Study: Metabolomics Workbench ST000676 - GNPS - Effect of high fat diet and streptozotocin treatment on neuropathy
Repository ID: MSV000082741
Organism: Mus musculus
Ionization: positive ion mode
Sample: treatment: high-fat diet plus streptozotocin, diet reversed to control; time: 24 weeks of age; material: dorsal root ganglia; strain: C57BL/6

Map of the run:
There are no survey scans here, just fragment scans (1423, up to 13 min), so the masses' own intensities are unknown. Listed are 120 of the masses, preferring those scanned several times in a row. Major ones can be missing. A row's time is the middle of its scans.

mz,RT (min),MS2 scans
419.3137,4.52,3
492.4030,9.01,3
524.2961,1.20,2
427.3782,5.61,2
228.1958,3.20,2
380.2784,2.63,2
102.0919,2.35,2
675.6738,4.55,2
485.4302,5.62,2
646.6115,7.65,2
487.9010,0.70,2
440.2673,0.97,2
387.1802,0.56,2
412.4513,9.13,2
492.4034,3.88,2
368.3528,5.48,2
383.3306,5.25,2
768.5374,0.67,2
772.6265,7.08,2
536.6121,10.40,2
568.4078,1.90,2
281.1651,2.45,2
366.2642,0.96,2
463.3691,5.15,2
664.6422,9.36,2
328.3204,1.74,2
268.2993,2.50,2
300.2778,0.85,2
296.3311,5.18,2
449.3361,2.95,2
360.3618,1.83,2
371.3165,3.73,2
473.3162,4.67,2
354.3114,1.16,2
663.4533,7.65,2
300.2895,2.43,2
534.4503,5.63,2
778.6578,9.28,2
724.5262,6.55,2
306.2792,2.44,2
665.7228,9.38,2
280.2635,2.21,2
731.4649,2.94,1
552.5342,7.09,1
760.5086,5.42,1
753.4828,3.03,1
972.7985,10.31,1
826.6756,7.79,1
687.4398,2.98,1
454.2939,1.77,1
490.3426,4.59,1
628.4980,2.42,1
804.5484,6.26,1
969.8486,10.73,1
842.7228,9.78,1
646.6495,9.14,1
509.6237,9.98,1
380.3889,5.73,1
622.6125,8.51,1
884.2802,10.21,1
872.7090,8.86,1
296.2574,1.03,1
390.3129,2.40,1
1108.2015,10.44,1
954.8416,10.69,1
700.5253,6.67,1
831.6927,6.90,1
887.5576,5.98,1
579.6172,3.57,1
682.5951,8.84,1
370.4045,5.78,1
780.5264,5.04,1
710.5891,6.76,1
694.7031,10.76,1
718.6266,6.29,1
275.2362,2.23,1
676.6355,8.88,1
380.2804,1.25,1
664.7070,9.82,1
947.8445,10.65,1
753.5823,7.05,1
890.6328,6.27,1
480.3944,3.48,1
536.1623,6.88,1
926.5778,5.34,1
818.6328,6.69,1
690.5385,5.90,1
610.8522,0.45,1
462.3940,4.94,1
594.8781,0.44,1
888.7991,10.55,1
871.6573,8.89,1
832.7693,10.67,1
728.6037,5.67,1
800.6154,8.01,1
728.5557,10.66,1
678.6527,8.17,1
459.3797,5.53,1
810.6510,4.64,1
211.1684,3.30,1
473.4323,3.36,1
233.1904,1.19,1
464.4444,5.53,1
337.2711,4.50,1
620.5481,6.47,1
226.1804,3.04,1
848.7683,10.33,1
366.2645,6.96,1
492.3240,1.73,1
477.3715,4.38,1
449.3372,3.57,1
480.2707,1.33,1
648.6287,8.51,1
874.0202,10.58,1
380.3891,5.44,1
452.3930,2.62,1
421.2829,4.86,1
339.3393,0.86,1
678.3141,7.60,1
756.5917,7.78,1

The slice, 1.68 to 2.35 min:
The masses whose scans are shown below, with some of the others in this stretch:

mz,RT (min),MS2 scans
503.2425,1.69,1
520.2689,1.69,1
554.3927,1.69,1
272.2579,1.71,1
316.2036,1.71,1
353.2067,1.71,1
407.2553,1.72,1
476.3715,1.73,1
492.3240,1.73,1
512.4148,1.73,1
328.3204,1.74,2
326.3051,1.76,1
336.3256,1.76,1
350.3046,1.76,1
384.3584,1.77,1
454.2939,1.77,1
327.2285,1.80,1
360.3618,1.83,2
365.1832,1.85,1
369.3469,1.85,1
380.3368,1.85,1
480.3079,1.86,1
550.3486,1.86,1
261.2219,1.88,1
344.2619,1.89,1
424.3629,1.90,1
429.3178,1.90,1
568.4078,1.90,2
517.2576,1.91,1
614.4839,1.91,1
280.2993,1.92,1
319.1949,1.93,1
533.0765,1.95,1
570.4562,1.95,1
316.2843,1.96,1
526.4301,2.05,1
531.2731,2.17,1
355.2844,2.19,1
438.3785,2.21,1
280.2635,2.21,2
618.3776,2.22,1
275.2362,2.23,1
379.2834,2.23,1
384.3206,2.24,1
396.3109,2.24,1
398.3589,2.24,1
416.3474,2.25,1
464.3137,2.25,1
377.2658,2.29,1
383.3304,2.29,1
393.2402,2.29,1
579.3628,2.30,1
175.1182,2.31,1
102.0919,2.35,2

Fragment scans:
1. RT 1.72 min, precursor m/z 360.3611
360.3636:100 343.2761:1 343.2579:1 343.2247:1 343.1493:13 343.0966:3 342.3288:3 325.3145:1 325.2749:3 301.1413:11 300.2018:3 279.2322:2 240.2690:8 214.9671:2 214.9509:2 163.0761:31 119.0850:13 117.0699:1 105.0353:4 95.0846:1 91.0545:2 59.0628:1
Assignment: Best ion formula, uncertain: C25H46N+.

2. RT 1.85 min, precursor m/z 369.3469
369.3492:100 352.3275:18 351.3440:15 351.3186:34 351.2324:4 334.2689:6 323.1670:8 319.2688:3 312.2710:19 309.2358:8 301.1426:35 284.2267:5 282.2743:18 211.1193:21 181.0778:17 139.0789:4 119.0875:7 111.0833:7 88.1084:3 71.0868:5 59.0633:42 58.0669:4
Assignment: Composition C22H45N2O2+; not identified further. Another ion of the same compound would help confirm this.

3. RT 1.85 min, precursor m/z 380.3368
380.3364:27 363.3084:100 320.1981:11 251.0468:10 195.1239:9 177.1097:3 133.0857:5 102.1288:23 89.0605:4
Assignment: Composition C20H46NO5+; not identified further. This scan alone may not settle the call.

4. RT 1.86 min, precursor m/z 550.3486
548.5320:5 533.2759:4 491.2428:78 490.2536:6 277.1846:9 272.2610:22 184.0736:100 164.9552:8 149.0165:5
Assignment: Best ion formula, uncertain: C27H53NO8P+. This scan alone may not settle the call.

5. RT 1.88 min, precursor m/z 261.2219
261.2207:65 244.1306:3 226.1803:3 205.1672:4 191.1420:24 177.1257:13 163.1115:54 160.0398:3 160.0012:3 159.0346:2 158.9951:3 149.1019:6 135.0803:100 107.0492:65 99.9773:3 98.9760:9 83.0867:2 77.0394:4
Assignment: Formula candidates: C18H29O+ 0.58. Assuming C18H29O+: peaks explained: 163.1115 C11H15O+, 135.0803 C9H11O+, 107.0492 C7H7O+. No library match.

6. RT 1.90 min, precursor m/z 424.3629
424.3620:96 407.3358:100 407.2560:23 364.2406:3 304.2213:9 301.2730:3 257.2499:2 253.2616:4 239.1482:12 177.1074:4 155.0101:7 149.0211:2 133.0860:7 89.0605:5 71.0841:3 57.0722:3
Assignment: Likely Laureth-5, CCCCCCCCCCCCOCCOCCOCCOCCOCCO or a close isomer (C22H46O6, [M+NH4]+). Likely class: Organooxygen compounds. This scan alone may not settle the call.
Fragment ions:
239.1482 C10H23O6+
407.3358 C22H47O6+ (loss of NH3)
424.3620 C22H50NO6+ precursor

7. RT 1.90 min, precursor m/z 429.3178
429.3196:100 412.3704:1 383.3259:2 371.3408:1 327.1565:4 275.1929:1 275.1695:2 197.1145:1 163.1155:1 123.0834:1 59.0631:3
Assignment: Appears at about the same time as scan 6, and the two masses fit one molecule, C22H46O6, as [M+NH4]+ there and [M+Na]+ here. That would make the ion C22H46NaO6+.

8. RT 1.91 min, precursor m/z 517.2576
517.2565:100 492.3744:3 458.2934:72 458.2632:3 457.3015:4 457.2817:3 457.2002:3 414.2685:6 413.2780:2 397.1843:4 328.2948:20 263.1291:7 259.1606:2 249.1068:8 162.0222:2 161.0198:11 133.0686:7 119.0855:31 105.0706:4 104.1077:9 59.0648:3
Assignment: Low-mass fragments fit 119.0855 C9H11+, 105.0706 C8H9+, 104.1077 C5H14NO+. No formula scored well. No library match.

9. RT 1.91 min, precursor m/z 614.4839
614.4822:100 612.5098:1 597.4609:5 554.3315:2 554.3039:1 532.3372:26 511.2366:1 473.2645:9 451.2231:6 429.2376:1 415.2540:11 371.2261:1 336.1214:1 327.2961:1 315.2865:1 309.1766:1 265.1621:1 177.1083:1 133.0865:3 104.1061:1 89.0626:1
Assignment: Best ion formula, uncertain: C31H68NO10+. This scan alone may not settle the call.

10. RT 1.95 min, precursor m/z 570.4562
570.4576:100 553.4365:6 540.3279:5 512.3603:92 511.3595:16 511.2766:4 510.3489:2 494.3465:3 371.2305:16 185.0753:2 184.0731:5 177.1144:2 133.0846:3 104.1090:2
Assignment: Ion C29H64NO9+, likely [M+NH4]+ of C29H60O9; structure open.

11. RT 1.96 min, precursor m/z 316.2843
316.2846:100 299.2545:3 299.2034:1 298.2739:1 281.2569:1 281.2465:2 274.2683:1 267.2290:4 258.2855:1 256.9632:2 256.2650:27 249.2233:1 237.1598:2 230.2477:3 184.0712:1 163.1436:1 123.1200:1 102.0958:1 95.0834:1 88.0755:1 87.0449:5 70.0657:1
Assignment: Best ion formula, uncertain: C18H38NO3+. Another ion of the same compound would help confirm this.
Fragment ions:
87.0449 C4H7O2+
88.0755 C4H10NO+
230.2477 C14H32NO+ (loss of C4H6O2)
249.2233 C17H29O+
256.2650 C16H34NO+ (loss of C2H4O2)
316.2846 C18H38NO3+ precursor

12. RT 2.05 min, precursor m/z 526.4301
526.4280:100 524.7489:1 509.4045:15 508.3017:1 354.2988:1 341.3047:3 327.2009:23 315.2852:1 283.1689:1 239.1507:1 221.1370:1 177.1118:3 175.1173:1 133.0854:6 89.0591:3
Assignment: Neutral losses: NH3 to 509.4045. Low-mass fragments fit 89.0591 C4H9O2+. No formula scored well. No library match.

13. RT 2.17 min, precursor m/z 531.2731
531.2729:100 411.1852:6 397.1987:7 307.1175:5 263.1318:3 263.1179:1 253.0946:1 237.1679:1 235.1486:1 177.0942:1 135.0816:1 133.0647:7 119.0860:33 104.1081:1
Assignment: Best ion formula, uncertain: C33H39O6+. Another ion of the same compound would help confirm this.
Fragment ions:
119.0860 C9H11+
133.0647 C9H9O+
235.1486 C18H19+
307.1175 C16H19O6+
531.2729 C33H39O6+ precursor

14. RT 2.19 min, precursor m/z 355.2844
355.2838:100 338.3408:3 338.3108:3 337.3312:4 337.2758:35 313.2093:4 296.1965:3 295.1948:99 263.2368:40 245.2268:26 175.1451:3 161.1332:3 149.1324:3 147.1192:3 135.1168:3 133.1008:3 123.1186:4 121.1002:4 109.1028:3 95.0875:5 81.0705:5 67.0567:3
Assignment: Composition C21H39O4+; not identified further. Likely class: Fatty Acyls. This scan alone may not settle the call.
Fragment ions:
81.0705 C6H9+
245.2268 C18H29+
263.2368 C18H31O+ (loss of C3H8O3)
337.2758 C21H37O3+ (loss of H2O)
355.2838 C21H39O4+ precursor

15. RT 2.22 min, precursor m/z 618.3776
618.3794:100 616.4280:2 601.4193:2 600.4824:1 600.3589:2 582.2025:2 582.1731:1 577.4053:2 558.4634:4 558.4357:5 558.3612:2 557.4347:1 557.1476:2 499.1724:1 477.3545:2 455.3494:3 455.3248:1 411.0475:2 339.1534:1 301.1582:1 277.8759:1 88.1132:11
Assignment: Neutral losses: C2H4O2 to 558.3612. Low-mass fragments fit 88.1132 C5H14N+. No formula scored well. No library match.

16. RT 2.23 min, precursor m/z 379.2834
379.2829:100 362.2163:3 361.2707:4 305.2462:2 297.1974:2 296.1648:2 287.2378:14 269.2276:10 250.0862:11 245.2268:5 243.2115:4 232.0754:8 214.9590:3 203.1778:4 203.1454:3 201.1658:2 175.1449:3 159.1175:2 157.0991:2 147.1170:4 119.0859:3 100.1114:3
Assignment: Composition C23H39O4+; not identified further. This scan alone may not settle the call.

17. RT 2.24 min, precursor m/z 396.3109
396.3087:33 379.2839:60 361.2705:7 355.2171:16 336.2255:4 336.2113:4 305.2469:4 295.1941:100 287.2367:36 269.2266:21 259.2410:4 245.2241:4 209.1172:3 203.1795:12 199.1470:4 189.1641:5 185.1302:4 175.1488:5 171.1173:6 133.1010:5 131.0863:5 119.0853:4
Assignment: Composition C23H42NO4+; not identified further. Likely class: Glycerolipids.
Fragment ions:
131.0863 C10H11+
133.1010 C10H13+
171.1173 C13H15+
175.1488 C13H19+
189.1641 C14H21+
203.1795 C15H23+
269.2266 C20H29+
287.2367 C20H31O+
305.2469 C20H33O2+ (loss of C3H9NO2)
379.2839 C23H39O4+ (loss of NH3)
396.3087 C23H42NO4+ precursor

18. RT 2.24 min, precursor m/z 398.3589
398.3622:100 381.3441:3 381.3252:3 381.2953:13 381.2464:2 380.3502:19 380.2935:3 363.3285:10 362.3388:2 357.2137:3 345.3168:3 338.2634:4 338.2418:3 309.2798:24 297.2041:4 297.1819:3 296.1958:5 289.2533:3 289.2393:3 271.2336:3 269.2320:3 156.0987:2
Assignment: Neutral losses: H2O to 380.3502. No formula scored well. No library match.

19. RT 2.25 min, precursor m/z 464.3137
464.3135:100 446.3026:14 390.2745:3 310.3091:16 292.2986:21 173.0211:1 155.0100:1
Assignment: Composition C23H47NO6P+; not identified further. This scan alone may not settle the call.

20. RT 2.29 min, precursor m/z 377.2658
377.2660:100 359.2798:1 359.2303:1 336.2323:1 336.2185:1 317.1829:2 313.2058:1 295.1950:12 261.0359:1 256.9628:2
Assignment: Composition C21H38NaO4+; not identified further. Another ion of the same compound would help confirm this.

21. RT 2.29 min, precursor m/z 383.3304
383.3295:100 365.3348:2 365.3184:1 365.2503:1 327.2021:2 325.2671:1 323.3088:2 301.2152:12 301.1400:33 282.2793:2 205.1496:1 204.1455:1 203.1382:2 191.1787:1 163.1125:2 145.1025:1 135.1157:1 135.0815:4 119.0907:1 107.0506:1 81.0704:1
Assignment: Best ion formula, uncertain: C27H43O+. The call may need more than this one scan.

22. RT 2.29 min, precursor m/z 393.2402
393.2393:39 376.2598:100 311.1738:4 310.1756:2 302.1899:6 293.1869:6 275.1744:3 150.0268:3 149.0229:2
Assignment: Composition C21H38KO4+; not identified further. Another ion of the same compound would help confirm this. Much of the strong signal is not assigned to this ion.

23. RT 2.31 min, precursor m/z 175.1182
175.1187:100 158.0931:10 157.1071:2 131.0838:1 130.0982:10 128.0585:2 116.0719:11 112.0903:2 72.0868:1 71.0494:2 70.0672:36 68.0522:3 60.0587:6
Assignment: Composition C6H15N4O2+; not identified further. This scan alone may not settle the call.

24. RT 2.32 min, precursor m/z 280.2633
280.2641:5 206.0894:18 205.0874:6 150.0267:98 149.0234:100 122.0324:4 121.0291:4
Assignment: Best ion formula, uncertain: C18H34NO+. The call may need more than this one scan. Much of the strong signal is not assigned to this ion.

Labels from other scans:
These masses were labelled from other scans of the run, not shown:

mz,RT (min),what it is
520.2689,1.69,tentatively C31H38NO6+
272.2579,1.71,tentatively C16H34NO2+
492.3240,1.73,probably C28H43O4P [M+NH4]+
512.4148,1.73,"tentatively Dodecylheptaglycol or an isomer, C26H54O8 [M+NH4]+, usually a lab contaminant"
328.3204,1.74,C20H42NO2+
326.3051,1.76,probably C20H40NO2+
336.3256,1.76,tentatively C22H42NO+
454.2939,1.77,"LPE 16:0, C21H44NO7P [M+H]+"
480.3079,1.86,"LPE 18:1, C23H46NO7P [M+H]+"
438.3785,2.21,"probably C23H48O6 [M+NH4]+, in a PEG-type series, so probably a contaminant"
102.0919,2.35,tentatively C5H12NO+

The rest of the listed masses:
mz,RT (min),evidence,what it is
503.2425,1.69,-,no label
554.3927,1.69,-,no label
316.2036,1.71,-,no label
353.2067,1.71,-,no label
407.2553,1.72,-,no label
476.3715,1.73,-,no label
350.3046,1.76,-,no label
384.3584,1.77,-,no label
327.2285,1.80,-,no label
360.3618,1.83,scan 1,tentatively C25H46N+
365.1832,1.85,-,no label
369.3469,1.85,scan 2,probably C22H45N2O2+
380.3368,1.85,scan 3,"probably C20H46NO5+, in a PEG-type series, so probably a contaminant"
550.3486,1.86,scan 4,tentatively C27H53NO8P+
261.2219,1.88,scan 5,no label
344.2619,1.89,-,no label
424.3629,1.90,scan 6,"likely Laureth-5 or an isomer, C22H46O6 [M+NH4]+, usually a lab contaminant"
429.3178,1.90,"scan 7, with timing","probably [M+Na]+ of the molecule that gives 424.3629 (likely Laureth-5 or an isomer), usually a lab contaminant"
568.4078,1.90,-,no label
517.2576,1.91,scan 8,no label
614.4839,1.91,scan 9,"tentatively C31H68NO10+, in a PEG-type series, so probably a contaminant"
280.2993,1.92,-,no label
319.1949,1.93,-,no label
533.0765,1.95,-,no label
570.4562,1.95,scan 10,"probably C29H60O9 [M+NH4]+, in a PEG-type series, so probably a contaminant"
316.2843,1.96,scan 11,tentatively C18H38NO3+
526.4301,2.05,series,"likely a PEG-type polymer or detergent, in a series 44.026 Da apart in neutral mass"
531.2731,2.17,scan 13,tentatively C33H39O6+
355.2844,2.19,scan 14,probably C21H39O4+
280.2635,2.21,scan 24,tentatively C18H34NO+ (the spectrum may be mixed)
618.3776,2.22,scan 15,no label
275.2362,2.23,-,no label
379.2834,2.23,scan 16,probably C23H39O4+
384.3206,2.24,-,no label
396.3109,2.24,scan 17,C23H42NO4+
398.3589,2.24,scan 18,no label
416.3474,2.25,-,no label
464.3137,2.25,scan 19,probably C23H47NO6P+
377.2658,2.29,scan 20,probably C21H38NaO4+
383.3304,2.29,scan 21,tentatively C27H43O+
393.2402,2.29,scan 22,probably C21H38KO4+ (the spectrum may be mixed)
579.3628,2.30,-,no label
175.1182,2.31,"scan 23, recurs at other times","probably C6H15N4O2+ (perhaps background, or a peak's tail)"

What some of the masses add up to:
- At 1.90 min, 2 masses probably come from one molecule, likely Laureth-5 or an isomer (C22H46O6), usually a lab contaminant: 424.3629 [M+NH4]+ and 429.3178 [M+Na]+.